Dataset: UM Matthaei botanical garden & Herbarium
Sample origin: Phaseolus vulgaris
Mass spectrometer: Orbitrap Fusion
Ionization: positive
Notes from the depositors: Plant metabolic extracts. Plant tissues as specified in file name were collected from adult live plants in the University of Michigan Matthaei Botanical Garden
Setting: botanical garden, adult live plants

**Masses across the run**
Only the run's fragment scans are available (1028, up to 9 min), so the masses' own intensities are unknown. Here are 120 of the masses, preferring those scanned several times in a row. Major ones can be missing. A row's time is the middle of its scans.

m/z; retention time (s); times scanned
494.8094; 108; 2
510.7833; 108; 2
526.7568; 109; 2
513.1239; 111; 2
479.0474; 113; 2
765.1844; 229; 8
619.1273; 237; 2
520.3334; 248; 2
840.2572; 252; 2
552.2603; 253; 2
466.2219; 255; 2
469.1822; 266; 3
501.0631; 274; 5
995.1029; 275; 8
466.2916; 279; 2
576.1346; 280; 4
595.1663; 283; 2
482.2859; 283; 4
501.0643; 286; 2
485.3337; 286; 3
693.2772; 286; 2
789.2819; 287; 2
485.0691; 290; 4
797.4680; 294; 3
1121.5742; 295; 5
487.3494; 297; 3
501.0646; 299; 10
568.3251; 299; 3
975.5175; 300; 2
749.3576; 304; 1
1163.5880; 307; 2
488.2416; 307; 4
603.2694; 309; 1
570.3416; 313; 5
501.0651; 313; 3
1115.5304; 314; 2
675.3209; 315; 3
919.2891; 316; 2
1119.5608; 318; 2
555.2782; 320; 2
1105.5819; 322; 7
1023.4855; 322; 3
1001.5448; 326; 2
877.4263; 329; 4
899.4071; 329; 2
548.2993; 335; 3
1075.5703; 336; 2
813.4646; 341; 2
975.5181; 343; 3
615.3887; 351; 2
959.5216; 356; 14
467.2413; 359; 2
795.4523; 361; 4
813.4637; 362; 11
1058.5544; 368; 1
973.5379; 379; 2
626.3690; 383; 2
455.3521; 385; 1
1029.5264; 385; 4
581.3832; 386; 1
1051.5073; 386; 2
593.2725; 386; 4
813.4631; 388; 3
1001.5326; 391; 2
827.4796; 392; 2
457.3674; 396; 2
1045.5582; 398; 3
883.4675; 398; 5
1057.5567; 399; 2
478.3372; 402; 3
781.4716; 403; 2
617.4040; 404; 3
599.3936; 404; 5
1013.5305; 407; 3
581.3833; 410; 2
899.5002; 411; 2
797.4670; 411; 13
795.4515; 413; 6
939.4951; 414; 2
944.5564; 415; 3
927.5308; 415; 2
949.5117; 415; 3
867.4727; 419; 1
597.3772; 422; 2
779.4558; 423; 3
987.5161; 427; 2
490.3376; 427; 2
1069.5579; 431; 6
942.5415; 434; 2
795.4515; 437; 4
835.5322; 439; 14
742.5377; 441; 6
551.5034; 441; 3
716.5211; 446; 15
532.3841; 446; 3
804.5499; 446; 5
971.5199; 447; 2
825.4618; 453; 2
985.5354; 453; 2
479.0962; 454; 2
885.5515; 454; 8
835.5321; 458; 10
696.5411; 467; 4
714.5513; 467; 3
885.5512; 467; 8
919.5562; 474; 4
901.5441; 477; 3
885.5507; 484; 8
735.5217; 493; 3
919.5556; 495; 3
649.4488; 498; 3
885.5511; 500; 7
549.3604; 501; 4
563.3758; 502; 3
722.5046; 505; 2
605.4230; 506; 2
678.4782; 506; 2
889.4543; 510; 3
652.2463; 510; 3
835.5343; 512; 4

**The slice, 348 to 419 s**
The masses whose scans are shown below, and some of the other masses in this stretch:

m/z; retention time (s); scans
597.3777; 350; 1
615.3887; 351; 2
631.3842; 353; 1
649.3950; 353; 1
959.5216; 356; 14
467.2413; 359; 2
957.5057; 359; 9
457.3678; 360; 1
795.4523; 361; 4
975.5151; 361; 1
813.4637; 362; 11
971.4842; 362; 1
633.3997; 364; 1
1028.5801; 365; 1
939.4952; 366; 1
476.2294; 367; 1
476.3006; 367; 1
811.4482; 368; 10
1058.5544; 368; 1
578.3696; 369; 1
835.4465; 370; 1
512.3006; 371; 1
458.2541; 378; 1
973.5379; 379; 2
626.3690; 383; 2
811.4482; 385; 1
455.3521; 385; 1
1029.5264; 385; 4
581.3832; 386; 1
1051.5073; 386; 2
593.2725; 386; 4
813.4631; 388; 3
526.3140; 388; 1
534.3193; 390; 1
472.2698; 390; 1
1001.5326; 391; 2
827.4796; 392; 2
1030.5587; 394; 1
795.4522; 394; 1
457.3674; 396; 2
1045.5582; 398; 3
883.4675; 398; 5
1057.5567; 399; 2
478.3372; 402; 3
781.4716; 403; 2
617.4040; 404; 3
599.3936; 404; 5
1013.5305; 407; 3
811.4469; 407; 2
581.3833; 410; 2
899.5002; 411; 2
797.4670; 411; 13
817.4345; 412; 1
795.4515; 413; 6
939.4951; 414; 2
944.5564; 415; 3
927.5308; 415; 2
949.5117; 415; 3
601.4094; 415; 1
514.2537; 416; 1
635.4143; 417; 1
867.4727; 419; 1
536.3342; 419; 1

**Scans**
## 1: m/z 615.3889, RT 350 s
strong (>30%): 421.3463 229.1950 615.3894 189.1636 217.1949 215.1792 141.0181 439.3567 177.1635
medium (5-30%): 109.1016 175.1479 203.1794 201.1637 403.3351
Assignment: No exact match. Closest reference: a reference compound, CC(=O)OCC1(C)C(OC(C)=O)CCC2(C)CC3CCC4=C(CC(=O)C5C4(C)CCC(OC(C)=O)C5(C)C)CC3(C)CC21 ([M+H]+ 599.3942), shifted by +15.9949 (+O). Ion C36H55O8+, neutral C36H54O8. Probably an extra oxygen (hydroxylated or oxidized form); the site is not known. The link is tentative.
Peak assignments: 109.1016: C8H13+; 141.0181: C6H5O4+; 175.1479: C13H19+; 177.1635: C13H21+; 189.1636: C14H21+; 201.1637: C15H21+; 203.1794: C15H23+; 215.1792: C16H23+; 217.1949: C16H25+; 229.1950: C17H25+; 421.3463: C30H45O+; 439.3567: C30H47O2+; 615.3894: C36H55O8+ precursor

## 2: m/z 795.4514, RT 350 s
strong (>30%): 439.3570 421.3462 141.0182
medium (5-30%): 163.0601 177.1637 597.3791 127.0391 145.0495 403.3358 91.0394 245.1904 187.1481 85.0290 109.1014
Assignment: Likely formula C42H66O14 ([M+H]+, ion C42H67O14+).
Possible structures for C42H66O14 [M+H]+ (probability): CC1(C)CC(=O)C2(C)CCC3(C)C(=CCC4C5(C)CCC(OC6OC(C(=O)O)C(O)C(O)C6OC6OC(CO)C(O)C(O)C6O)C(C)(CO)C5CCC43C)C2C1: 0.11; not listed: 0.89
Peak assignments: 85.0290: C4H5O2+; 91.0394: C3H7O3+; 109.1014: C8H13+; 127.0391: C6H7O3+; 141.0182: C6H5O4+; 145.0495: C6H9O4+; 163.0601: C6H11O5+; 177.1637: C13H21+; 187.1481: C14H19+; 245.1904: C17H25O+; 403.3358: C30H43+; 421.3462: C30H45O+; 439.3570: C30H47O2+; 597.3791: C36H53O7+

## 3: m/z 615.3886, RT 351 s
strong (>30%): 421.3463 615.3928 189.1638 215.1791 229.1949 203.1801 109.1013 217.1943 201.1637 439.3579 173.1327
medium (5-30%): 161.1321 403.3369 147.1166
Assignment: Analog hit: a known compound | CC(=O)OCC1(C)C(OC(C)=O)CCC2(C)CC3CCC4=C(CC(=O)C5C4(C)CCC(OC(C)=O)C5(C)C)CC3(C)CC21 | [M+H]+ | delta +15.9949 | +O. Ion C36H55O8+, neutral C36H54O8. Reads as an extra oxygen (hydroxylated or oxidized form). The formula is firmer than the structure.
Peak assignments: 109.1013: C8H13+; 147.1166: C11H15+; 161.1321: C12H17+; 173.1327: C13H17+; 189.1638: C14H21+; 201.1637: C15H21+; 203.1801: C15H23+; 215.1791: C16H23+; 217.1943: C16H25+; 229.1949: C17H25+; 421.3463: C30H45O+; 439.3579: C30H47O2+; 615.3928: C36H55O8+ precursor

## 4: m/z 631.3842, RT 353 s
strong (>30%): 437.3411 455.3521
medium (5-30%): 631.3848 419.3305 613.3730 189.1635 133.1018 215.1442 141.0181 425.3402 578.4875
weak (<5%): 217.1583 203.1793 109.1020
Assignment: The ion is C36H55O9+.
Peak assignments: 109.1020: C8H13+; 133.1018: C10H13+; 141.0181: C6H5O4+; 189.1635: C14H21+; 203.1793: C15H23+; 217.1583: C15H21O+; 419.3305: C30H43O+; 425.3402: C29H45O2+; 437.3411: C30H45O2+; 455.3521: C30H47O3+; 613.3730: C36H53O8+ (loss of H2O); 631.3848: C36H55O9+ precursor

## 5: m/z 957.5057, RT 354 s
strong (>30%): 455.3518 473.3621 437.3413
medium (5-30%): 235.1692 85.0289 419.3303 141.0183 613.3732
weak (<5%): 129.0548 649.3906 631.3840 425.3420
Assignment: Likely formula C48H76O19 ([M+H]+, ion C48H77O19+).
Possible structures for C48H76O19 [M+H]+ (probability): CC1OC(OC2C(OC3C(OC4CCC5(C)C(CCC6(C)C5CC=C5C7CC(C)(C)CC(O)C7(C)CC(=O)C56C)C4(C)CO)OC(C(=O)O)C(O)C3O)OC(CO)C(O)C2O)C(O)C(O)C1O: 0.07; CC1OC(OC2C(OC3C(OC4CCC5(C)C(CCC6(C)C5C(=O)C=C5C7CC(C)(C)CC(O)C7(C)CCC56C)C4(C)CO)OC(C(=O)O)C(O)C3O)OC(CO)C(O)C2O)C(O)C(O)C1O: 0.04; not listed: 0.89
Peak assignments: 85.0289: C4H5O2+; 129.0548: C6H9O3+; 141.0183: C6H5O4+; 235.1692: C15H23O2+; 419.3303: C30H43O+; 425.3420: C29H45O2+; 437.3413: C30H45O2+; 455.3518: C30H47O3+; 473.3621: C30H49O4+; 613.3732: C36H53O8+; 631.3840: C36H55O9+

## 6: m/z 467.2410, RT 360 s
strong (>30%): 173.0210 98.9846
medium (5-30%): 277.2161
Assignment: A weak lead: LPG 15:2, C21H39O9P, [M+H]+.
Peak assignments: 98.9846: H4O4P+; 173.0210: C3H10O6P+; 277.2161: C18H29O2+

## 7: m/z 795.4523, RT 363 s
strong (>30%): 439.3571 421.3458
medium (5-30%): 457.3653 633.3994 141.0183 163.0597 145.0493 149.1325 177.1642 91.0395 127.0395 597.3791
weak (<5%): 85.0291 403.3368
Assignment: The ion is C42H67O14+.
Peak assignments: 85.0291: C4H5O2+; 91.0395: C3H7O3+; 127.0395: C6H7O3+; 141.0183: C6H5O4+; 145.0493: C6H9O4+; 149.1325: C11H17+; 163.0597: C6H11O5+; 177.1642: C13H21+; 403.3368: C30H43+; 421.3458: C30H45O+; 439.3571: C30H47O2+; 457.3653: C30H49O3+; 597.3791: C36H53O7+; 633.3994: C36H57O9+

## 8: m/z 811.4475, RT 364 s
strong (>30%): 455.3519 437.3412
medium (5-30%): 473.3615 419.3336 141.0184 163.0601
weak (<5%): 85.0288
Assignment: Likely formula C42H66O15 ([M+H]+, ion C42H67O15+).
Possible structures for C42H66O15 [M+H]+ (probability): Azukisaponin III, CC1(C(=O)O)CCC2(C)CCC3(C)C(=CCC4C5(C)CCC(OC6OC(C(=O)O)C(O)C(O)C6OC6OC(CO)C(O)C(O)C6O)C(C)(CO)C5CCC43C)C2C1: 0.10; not listed: 0.90
Peak assignments: 85.0288: C4H5O2+; 141.0184: C6H5O4+; 163.0601: C6H11O5+; 437.3412: C30H45O2+; 455.3519: C30H47O3+; 473.3615: C30H49O4+

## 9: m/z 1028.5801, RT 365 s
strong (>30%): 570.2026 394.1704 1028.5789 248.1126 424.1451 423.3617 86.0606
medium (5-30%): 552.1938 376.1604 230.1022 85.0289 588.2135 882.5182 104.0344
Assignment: Small ions: 104.0344 C3H6NO3+, 86.0606 C4H8NO+, 85.0289 C4H5O2+.

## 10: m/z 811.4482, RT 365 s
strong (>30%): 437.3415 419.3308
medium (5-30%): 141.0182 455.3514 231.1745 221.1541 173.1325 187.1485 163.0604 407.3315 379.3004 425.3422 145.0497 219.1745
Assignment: Likely formula C42H66O15 ([M+H]+, ion C42H67O15+).
Possible structures for C42H66O15 [M+H]+ (probability): Azukisaponin III, CC1(C(=O)O)CCC2(C)CCC3(C)C(=CCC4C5(C)CCC(OC6OC(C(=O)O)C(O)C(O)C6OC6OC(CO)C(O)C(O)C6O)C(C)(CO)C5CCC43C)C2C1: 0.12; not listed: 0.88
Peak assignments: 141.0182: C6H5O4+; 145.0497: C6H9O4+; 163.0604: C6H11O5+; 173.1325: C13H17+; 187.1485: C14H19+; 219.1745: C15H23O+; 221.1541: C14H21O2+; 231.1745: C16H23O+; 379.3004: C27H39O+; 407.3315: C29H43O+; 419.3308: C30H43O+; 425.3422: C29H45O2+; 437.3415: C30H45O2+; 455.3514: C30H47O3+

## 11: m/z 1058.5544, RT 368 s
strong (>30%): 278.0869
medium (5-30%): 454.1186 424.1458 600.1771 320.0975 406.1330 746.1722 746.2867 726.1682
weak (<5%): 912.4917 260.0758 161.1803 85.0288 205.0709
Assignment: Likely formula C52H83NO21 ([M+H]+, ion C52H84NO21+).
Peak assignments: 85.0288: C4H5O2+; 205.0709: C8H13O6+; 260.0758: C10H14NO7+; 278.0869: C10H16NO8+; 320.0975: C12H18NO9+; 406.1330: C16H24NO11+; 424.1458: C16H26NO12+; 454.1186: C16H24NO14+; 600.1771: C22H34NO18+; 746.2867: C33H48NO18+

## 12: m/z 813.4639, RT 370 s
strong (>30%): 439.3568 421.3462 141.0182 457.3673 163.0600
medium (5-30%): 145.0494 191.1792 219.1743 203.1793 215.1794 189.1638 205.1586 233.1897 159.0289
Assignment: Tentatively Kudzusaponin SA1, CC1(C)CC2C3=CCC4C5(C)CCC(OC6OC(C(=O)O)C(O)C(O)C6OC6OC(CO)C(O)C(O)C6O)C(C)(CO)C5CCC4(C)C3(C)CCC2(C)C(O)C1O or a related isomer (C42H68O15, [M+H]+).
Possible structures for C42H68O15 [M+H]+ (probability): Kudzusaponin SA1, CC1(C)CC2C3=CCC4C5(C)CCC(OC6OC(C(=O)O)C(O)C(O)C6OC6OC(CO)C(O)C(O)C6O)C(C)(CO)C5CCC4(C)C3(C)CCC2(C)C(O)C1O: 0.16; not listed: 0.84
Peak assignments: 141.0182: C6H5O4+; 145.0494: C6H9O4+; 159.0289: C6H7O5+; 163.0600: C6H11O5+; 189.1638: C14H21+; 191.1792: C14H23+; 203.1793: C15H23+; 205.1586: C14H21O+; 215.1794: C16H23+; 219.1743: C15H23O+; 233.1897: C16H25O+; 421.3462: C30H45O+; 439.3568: C30H47O2+; 457.3673: C30H49O3+

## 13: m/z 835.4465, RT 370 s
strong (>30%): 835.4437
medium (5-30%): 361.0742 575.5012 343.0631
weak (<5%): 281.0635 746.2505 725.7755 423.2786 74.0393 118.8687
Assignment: Tentative composition C42H68NaO15+.
Possible structures for C42H68O15 [M+Na]+ (probability): Kudzusaponin SA1, CC1(C)CC2C3=CCC4C5(C)CCC(OC6OC(C(=O)O)C(O)C(O)C6OC6OC(CO)C(O)C(O)C6O)C(C)(CO)C5CCC4(C)C3(C)CCC2(C)C(O)C1O: 0.19; not listed: 0.81
Peak assignments: 281.0635: C11H14NaO7+; 343.0631: C12H16NaO10+; 361.0742: C12H18NaO11+; 835.4437: C42H68NaO15+ precursor

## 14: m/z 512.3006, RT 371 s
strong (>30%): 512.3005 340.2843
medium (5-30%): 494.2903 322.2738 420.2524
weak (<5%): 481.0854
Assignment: Candidate ion formulas, none certain: C30H42NO6+ 0.73; C23H47NO9P+ 0.24. If C30H42NO6+: assigned product ions: 494.2903 C30H40NO5+, 420.2524 C27H34NO3+, 322.2738 C20H36NO2+. Losses from the precursor: H2O to 494.2903.

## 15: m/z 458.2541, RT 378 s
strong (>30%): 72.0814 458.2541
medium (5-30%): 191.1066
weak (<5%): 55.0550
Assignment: Tentative composition C26H36NO6+. A better scan would help confirm this.
Peak assignments: 55.0550: C4H7+; 72.0814: C4H10N+; 191.1066: C12H15O2+; 458.2541: C26H36NO6+ precursor

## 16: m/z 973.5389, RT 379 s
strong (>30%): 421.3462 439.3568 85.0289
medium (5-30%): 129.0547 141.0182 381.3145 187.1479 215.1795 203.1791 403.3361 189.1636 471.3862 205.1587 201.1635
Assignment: Likely formula C49H80O19 ([M+H]+, ion C49H81O19+).
Peak assignments: 85.0289: C4H5O2+; 129.0547: C6H9O3+; 141.0182: C6H5O4+; 187.1479: C14H19+; 189.1636: C14H21+; 201.1635: C15H21+; 203.1791: C15H23+; 205.1587: C14H21O+; 215.1795: C16H23+; 381.3145: C27H41O+; 403.3361: C30H43+; 421.3462: C30H45O+; 439.3568: C30H47O2+

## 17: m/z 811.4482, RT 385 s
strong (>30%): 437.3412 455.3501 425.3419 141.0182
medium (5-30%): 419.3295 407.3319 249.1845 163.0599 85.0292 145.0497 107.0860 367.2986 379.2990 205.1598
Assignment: Likely formula C42H66O15 ([M+H]+, ion C42H67O15+).
Peak assignments: 85.0292: C4H5O2+; 107.0860: C8H11+; 141.0182: C6H5O4+; 145.0497: C6H9O4+; 163.0599: C6H11O5+; 249.1845: C16H25O2+; 367.2986: C26H39O+; 379.2990: C27H39O+; 407.3319: C29H43O+; 419.3295: C30H43O+; 425.3419: C29H45O2+; 437.3412: C30H45O2+; 455.3501: C30H47O3+

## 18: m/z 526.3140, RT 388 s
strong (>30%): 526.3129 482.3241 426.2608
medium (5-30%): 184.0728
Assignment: Tentative composition C29H45NNaO6+.
Peak assignments: 426.2608: C24H37NNaO4+; 482.3241: C28H45NNaO4+ (loss of CO2); 526.3129: C29H45NNaO6+ precursor

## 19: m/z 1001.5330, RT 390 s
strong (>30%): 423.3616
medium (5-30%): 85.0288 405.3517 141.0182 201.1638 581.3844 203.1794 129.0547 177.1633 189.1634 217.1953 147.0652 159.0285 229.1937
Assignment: Likely formula C50H80O20 ([M+H]+, ion C50H81O20+).
Peak assignments: 85.0288: C4H5O2+; 129.0547: C6H9O3+; 141.0182: C6H5O4+; 147.0652: C6H11O4+; 159.0285: C6H7O5+; 177.1633: C13H21+; 189.1634: C14H21+; 201.1638: C15H21+; 203.1794: C15H23+; 217.1953: C16H25+; 405.3517: C30H45+; 423.3616: C30H47O+; 581.3844: C36H53O6+

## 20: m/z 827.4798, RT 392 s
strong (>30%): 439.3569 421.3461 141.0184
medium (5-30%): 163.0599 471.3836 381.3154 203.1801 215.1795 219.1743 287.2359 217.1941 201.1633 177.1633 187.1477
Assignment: Likely formula C43H70O15 ([M+H]+, ion C43H71O15+).
Peak assignments: 141.0184: C6H5O4+; 163.0599: C6H11O5+; 177.1633: C13H21+; 187.1477: C14H19+; 201.1633: C15H21+; 203.1801: C15H23+; 215.1795: C16H23+; 217.1941: C16H25+; 219.1743: C15H23O+; 287.2359: C20H31O+; 381.3154: C27H41O+; 421.3461: C30H45O+; 439.3569: C30H47O2+; 471.3836: C31H51O3+

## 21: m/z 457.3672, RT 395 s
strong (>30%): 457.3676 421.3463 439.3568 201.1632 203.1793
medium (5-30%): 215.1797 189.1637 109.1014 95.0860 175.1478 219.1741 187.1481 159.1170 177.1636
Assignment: The ion is C30H49O3+.
Peak assignments: 95.0860: C7H11+; 109.1014: C8H13+; 159.1170: C12H15+; 175.1478: C13H19+; 177.1636: C13H21+; 187.1481: C14H19+; 189.1637: C14H21+; 201.1632: C15H21+; 203.1793: C15H23+; 215.1797: C16H23+; 219.1741: C15H23O+; 421.3463: C30H45O+ (loss of 2 H2O); 439.3568: C30H47O2+ (loss of H2O); 457.3676: C30H49O3+ precursor

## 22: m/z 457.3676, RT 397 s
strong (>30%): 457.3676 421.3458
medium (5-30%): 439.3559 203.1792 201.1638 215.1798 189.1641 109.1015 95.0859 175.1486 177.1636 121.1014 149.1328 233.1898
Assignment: The ion is C30H49O3+.
Peak assignments: 95.0859: C7H11+; 109.1015: C8H13+; 121.1014: C9H13+; 149.1328: C11H17+; 175.1486: C13H19+; 177.1636: C13H21+; 189.1641: C14H21+; 201.1638: C15H21+; 203.1792: C15H23+; 215.1798: C16H23+; 233.1898: C16H25O+; 421.3458: C30H45O+ (loss of 2 H2O); 439.3559: C30H47O2+ (loss of H2O); 457.3676: C30H49O3+ precursor

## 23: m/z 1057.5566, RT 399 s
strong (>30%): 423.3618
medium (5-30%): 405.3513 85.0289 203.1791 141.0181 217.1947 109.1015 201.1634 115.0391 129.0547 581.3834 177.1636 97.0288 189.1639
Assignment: The ion is C53H85O21+.
Peak assignments: 85.0289: C4H5O2+; 97.0288: C5H5O2+; 109.1015: C8H13+; 115.0391: C5H7O3+; 129.0547: C6H9O3+; 141.0181: C6H5O4+; 177.1636: C13H21+; 189.1639: C14H21+; 201.1634: C15H21+; 203.1791: C15H23+; 217.1947: C16H25+; 405.3513: C30H45+; 423.3618: C30H47O+

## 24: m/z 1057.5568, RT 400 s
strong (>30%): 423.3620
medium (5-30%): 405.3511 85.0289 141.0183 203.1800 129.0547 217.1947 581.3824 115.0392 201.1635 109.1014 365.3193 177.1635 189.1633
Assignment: The ion is C53H85O21+.
Peak assignments: 85.0289: C4H5O2+; 109.1014: C8H13+; 115.0392: C5H7O3+; 129.0547: C6H9O3+; 141.0183: C6H5O4+; 177.1635: C13H21+; 189.1633: C14H21+; 201.1635: C15H21+; 203.1800: C15H23+; 217.1947: C16H25+; 365.3193: C27H41+; 405.3511: C30H45+; 423.3620: C30H47O+

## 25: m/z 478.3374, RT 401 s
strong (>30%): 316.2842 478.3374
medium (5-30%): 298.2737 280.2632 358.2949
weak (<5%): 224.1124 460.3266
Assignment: The ion is C24H48NO8+.
Peak assignments: 224.1124: C8H18NO6+; 280.2632: C18H34NO+; 298.2737: C18H36NO2+; 316.2842: C18H38NO3+; 358.2949: C20H40NO4+; 460.3266: C24H46NO7+ (loss of H2O); 478.3374: C24H48NO8+ precursor

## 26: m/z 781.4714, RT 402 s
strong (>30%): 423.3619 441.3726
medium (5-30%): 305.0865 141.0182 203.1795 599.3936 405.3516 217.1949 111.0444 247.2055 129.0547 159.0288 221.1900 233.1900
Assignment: Likely formula C42H68O13 ([M+H]+, ion C42H69O13+). Class: Prenol lipids.
Peak assignments: 111.0444: C6H7O2+; 129.0547: C6H9O3+; 141.0182: C6H5O4+; 159.0288: C6H7O5+; 203.1795: C15H23+; 217.1949: C16H25+; 221.1900: C15H25O+; 233.1900: C16H25O+; 247.2055: C17H27O+; 305.0865: C12H17O9+; 405.3516: C30H45+; 423.3619: C30H47O+; 441.3726: C30H49O2+; 599.3936: C36H55O7+

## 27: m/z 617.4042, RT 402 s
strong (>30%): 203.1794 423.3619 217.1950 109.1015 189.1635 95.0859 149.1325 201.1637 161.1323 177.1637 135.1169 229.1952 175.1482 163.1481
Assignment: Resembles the [M+H]+ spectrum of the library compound (CC(=O)OCC1(C)C(OC(C)=O)CCC2(C)CC3CCC4=C(CC(=O)C5C4(C)CCC(OC(C)=O)C5(C)C)CC3(C)CC21, m/z 599.3942); the precursor differs by +H2O. That gives C36H57O8+. Probably water added: a hydrated form, or a less dehydrated ion of the same compound; the site is not known. The scaffold is a hypothesis.
Peak assignments: 95.0859: C7H11+; 109.1015: C8H13+; 135.1169: C10H15+; 149.1325: C11H17+; 161.1323: C12H17+; 163.1481: C12H19+; 175.1482: C13H19+; 177.1637: C13H21+; 189.1635: C14H21+; 201.1637: C15H21+; 203.1794: C15H23+; 217.1950: C16H25+; 229.1952: C17H25+; 423.3619: C30H47O+

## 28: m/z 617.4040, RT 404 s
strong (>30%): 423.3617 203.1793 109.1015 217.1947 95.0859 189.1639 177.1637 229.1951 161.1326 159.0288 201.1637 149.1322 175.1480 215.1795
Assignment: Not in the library, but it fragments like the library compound (CC(=O)OCC1(C)C(OC(C)=O)CCC2(C)CC3CCC4C(=CC(=O)C5C(C)(C)C(OC(C)=O)CCC45C)CC3(C)CC21) offset by +18.0106 = +H2O. That gives C36H57O8+. Suggests water added: a hydrated form, or a less dehydrated ion of the same compound. The link is tentative.
Peak assignments: 95.0859: C7H11+; 109.1015: C8H13+; 149.1322: C11H17+; 159.0288: C6H7O5+; 161.1326: C12H17+; 175.1480: C13H19+; 177.1637: C13H21+; 189.1639: C14H21+; 201.1637: C15H21+; 203.1793: C15H23+; 215.1795: C16H23+; 217.1947: C16H25+; 229.1951: C17H25+; 423.3617: C30H47O+

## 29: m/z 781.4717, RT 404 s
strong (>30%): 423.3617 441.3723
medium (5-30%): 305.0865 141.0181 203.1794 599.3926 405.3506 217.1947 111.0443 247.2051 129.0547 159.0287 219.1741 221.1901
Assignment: Likely formula C42H68O13 ([M+H]+, ion C42H69O13+). Class: Prenol lipids.
Peak assignments: 111.0443: C6H7O2+; 129.0547: C6H9O3+; 141.0181: C6H5O4+; 159.0287: C6H7O5+; 203.1794: C15H23+; 217.1947: C16H25+; 219.1741: C15H23O+; 221.1901: C15H25O+; 247.2051: C17H27O+; 305.0865: C12H17O9+; 405.3506: C30H45+; 423.3617: C30H47O+; 441.3723: C30H49O2+; 599.3926: C36H55O7+

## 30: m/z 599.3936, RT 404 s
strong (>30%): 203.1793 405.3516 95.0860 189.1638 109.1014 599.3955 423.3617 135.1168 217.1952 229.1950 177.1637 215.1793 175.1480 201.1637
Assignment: The ion is C36H55O7+.
Peak assignments: 95.0860: C7H11+; 109.1014: C8H13+; 135.1168: C10H15+; 175.1480: C13H19+; 177.1637: C13H21+; 189.1638: C14H21+; 201.1637: C15H21+; 203.1793: C15H23+; 215.1793: C16H23+; 217.1952: C16H25+; 229.1950: C17H25+; 405.3516: C30H45+; 423.3617: C30H47O+; 599.3955: C36H55O7+ precursor

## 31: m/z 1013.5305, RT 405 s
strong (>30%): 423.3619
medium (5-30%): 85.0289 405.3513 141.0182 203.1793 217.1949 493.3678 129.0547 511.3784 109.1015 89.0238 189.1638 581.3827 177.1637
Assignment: The ion is C51H81O20+.
Possible structures for C51H80O20 [M+H]+ (probability): CC1OC(OC2C(OC3C(OC4CCC5(C)C(CCC6(C)C5CC=C5C7CC(C)(C)CC(OC=CC(=O)O)C7(C)CCC56C)C4(C)CO)OC(C(=O)O)C(O)C3O)OC(CO)C(O)C2O)C(O)C(O)C1O: 0.20; not listed: 0.80
Peak assignments: 85.0289: C4H5O2+; 89.0238: C3H5O3+; 109.1015: C8H13+; 129.0547: C6H9O3+; 141.0182: C6H5O4+; 177.1637: C13H21+; 189.1638: C14H21+; 203.1793: C15H23+; 217.1949: C16H25+; 405.3513: C30H45+; 423.3619: C30H47O+; 493.3678: C33H49O3+; 511.3784: C33H51O4+; 581.3827: C36H53O6+

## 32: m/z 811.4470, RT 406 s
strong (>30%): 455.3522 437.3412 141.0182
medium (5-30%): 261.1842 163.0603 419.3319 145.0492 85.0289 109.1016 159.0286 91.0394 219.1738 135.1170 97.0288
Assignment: Likely formula C42H66O15 ([M+H]+, ion C42H67O15+).
Possible structures for C42H66O15 [M+H]+ (probability): Azukisaponin III, CC1(C(=O)O)CCC2(C)CCC3(C)C(=CCC4C5(C)CCC(OC6OC(C(=O)O)C(O)C(O)C6OC6OC(CO)C(O)C(O)C6O)C(C)(CO)C5CCC43C)C2C1: 0.12; not listed: 0.88
Peak assignments: 85.0289: C4H5O2+; 91.0394: C3H7O3+; 97.0288: C5H5O2+; 109.1016: C8H13+; 135.1170: C10H15+; 141.0182: C6H5O4+; 145.0492: C6H9O4+; 159.0286: C6H7O5+; 163.0603: C6H11O5+; 219.1738: C15H23O+; 261.1842: C17H25O2+; 419.3319: C30H43O+; 437.3412: C30H45O2+; 455.3522: C30H47O3+

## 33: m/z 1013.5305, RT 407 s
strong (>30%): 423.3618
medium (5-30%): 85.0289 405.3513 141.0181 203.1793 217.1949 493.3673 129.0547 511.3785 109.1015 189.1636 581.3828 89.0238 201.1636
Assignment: The ion is C51H81O20+.
Possible structures for C51H80O20 [M+H]+ (probability): CC1OC(OC2C(OC3C(OC4CCC5(C)C(CCC6(C)C5CC=C5C7CC(C)(C)CC(OC=CC(=O)O)C7(C)CCC56C)C4(C)CO)OC(C(=O)O)C(O)C3O)OC(CO)C(O)C2O)C(O)C(O)C1O: 0.20; not listed: 0.80
Peak assignments: 85.0289: C4H5O2+; 89.0238: C3H5O3+; 109.1015: C8H13+; 129.0547: C6H9O3+; 141.0181: C6H5O4+; 189.1636: C14H21+; 201.1636: C15H21+; 203.1793: C15H23+; 217.1949: C16H25+; 405.3513: C30H45+; 423.3618: C30H47O+; 493.3673: C33H49O3+; 511.3785: C33H51O4+; 581.3828: C36H53O6+

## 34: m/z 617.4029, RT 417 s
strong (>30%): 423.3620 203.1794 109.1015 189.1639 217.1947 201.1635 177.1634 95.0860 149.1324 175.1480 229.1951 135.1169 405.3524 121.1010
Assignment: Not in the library, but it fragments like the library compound (CC(=O)OCC1(C)C(OC(C)=O)CCC2(C)CC3CCC4=C(CC(=O)C5C4(C)CCC(OC(C)=O)C5(C)C)CC3(C)CC21) offset by +18.0106 = +H2O. That gives C36H57O8+. Most simply water added: a hydrated form, or a less dehydrated ion of the same compound, position undetermined. The formula is firmer than the structure.
Peak assignments: 95.0860: C7H11+; 109.1015: C8H13+; 121.1010: C9H13+; 135.1169: C10H15+; 149.1324: C11H17+; 175.1480: C13H19+; 177.1634: C13H21+; 189.1639: C14H21+; 201.1635: C15H21+; 203.1794: C15H23+; 217.1947: C16H25+; 229.1951: C17H25+; 405.3524: C30H45+; 423.3620: C30H47O+

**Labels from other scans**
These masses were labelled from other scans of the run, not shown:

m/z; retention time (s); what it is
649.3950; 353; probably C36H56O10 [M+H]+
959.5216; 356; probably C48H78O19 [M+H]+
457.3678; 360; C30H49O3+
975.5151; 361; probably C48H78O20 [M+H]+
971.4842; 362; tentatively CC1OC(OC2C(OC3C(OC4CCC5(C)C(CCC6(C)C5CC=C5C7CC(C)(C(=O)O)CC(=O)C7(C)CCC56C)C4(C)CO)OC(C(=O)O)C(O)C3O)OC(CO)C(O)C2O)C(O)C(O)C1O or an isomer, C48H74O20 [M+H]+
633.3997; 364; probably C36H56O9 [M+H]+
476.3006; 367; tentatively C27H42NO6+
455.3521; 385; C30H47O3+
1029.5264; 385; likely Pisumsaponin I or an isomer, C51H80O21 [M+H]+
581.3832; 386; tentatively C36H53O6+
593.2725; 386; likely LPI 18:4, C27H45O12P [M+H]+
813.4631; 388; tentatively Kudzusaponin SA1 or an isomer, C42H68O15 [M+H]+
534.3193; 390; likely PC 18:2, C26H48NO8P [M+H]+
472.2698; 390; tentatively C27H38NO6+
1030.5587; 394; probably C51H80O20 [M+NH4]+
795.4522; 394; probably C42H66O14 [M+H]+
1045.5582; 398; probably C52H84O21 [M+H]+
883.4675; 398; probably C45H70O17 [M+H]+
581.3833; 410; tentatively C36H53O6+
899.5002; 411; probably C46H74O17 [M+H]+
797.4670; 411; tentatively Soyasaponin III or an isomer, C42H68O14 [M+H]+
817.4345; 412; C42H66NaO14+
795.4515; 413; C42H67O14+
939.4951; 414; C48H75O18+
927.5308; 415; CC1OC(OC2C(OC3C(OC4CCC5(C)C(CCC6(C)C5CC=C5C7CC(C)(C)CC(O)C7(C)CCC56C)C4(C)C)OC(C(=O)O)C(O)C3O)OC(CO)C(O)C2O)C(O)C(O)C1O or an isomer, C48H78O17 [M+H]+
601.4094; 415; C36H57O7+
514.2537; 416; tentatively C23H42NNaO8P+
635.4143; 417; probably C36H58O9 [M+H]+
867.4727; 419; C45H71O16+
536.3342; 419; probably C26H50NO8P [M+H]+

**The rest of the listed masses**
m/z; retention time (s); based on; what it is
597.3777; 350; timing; probably [M+H-H2O]+ of the molecule that gives 615.3887 (C36H54O8)
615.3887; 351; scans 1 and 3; probably C36H54O8 [M+H]+
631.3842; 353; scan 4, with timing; probably [M+H-H2O]+ of the molecule that gives 649.3950 (C36H56O10)
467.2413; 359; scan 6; tentatively LPG 15:2, C21H39O9P [M+H]+
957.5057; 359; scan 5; probably C48H76O19 [M+H]+
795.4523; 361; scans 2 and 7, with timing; probably [M+H-H2O]+ of the molecule that gives 813.4637 (tentatively Kudzusaponin SA1 or an isomer)
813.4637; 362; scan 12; tentatively Kudzusaponin SA1 or an isomer, C42H68O15 [M+H]+
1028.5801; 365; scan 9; unknown
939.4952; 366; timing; probably [M+H-2H2O]+ of the molecule that gives 975.5151 (C48H78O20)
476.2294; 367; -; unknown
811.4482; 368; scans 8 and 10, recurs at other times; probably C42H66O15 [M+H]+ (perhaps background, or a peak's tail)
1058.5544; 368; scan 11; probably C52H83NO21 [M+H]+
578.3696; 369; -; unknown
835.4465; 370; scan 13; tentatively C42H68NaO15+
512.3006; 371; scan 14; unknown
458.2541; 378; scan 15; tentatively C26H36NO6+
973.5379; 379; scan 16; probably C49H80O19 [M+H]+
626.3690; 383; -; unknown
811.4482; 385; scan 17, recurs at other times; probably C42H66O15 [M+H]+ (perhaps background, or a peak's tail)
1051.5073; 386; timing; probably [M+Na]+ of the molecule that gives 1029.5264 (likely Pisumsaponin I or an isomer)
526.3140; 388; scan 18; tentatively C29H45NNaO6+
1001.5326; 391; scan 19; probably C50H80O20 [M+H]+
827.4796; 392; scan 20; probably C43H70O15 [M+H]+
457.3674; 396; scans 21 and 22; C30H49O3+
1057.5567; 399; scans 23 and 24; C53H85O21+
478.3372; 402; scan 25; C24H48NO8+
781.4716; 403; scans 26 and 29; probably C42H68O13 [M+H]+
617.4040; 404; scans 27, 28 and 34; C36H57O8+
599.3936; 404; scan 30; C36H55O7+
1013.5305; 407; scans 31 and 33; C51H81O20+
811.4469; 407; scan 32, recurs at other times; probably C42H66O15 [M+H]+ (perhaps background, or a peak's tail)
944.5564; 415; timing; probably [M+NH4]+ of the molecule that gives 927.5308 (C48H78O17)
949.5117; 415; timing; probably [M+Na]+ of the molecule that gives 927.5308 (C48H78O17)

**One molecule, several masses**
- At 351 s, 2 masses probably come from one molecule, C36H54O8: 615.3887 [M+H]+ and 597.3777 [M+H-H2O]+.
- At 353 s, 2 masses probably come from one molecule, C36H56O10: 649.3950 [M+H]+ and 631.3842 [M+H-H2O]+.
- At 361 s, 2 masses probably come from one molecule, C48H78O20: 975.5151 [M+H]+ and 939.4952 [M+H-2H2O]+.
- At 362 s, 2 masses probably come from one molecule, tentatively Kudzusaponin SA1 or an isomer (C42H68O15): 813.4637 [M+H]+ and 795.4523 [M+H-H2O]+.
- At 385 s, 2 masses probably come from one molecule, likely Pisumsaponin I or an isomer (C51H80O21): 1029.5264 [M+H]+ and 1051.5073 [M+Na]+.
- At 415 s, 3 masses probably come from one molecule, CC1OC(OC2C(OC3C(OC4CCC5(C)C(CCC6(C)C5CC=C5C7CC(C)(C)CC(O)C7(C)CCC56C)C4(C)C)OC(C(=O)O)C(O)C3O)OC(CO)C(O)C2O)C(O)C(O)C1O or an isomer (C48H78O17): 927.5308 [M+H]+, 949.5117 [M+Na]+ and 944.5564 [M+NH4]+.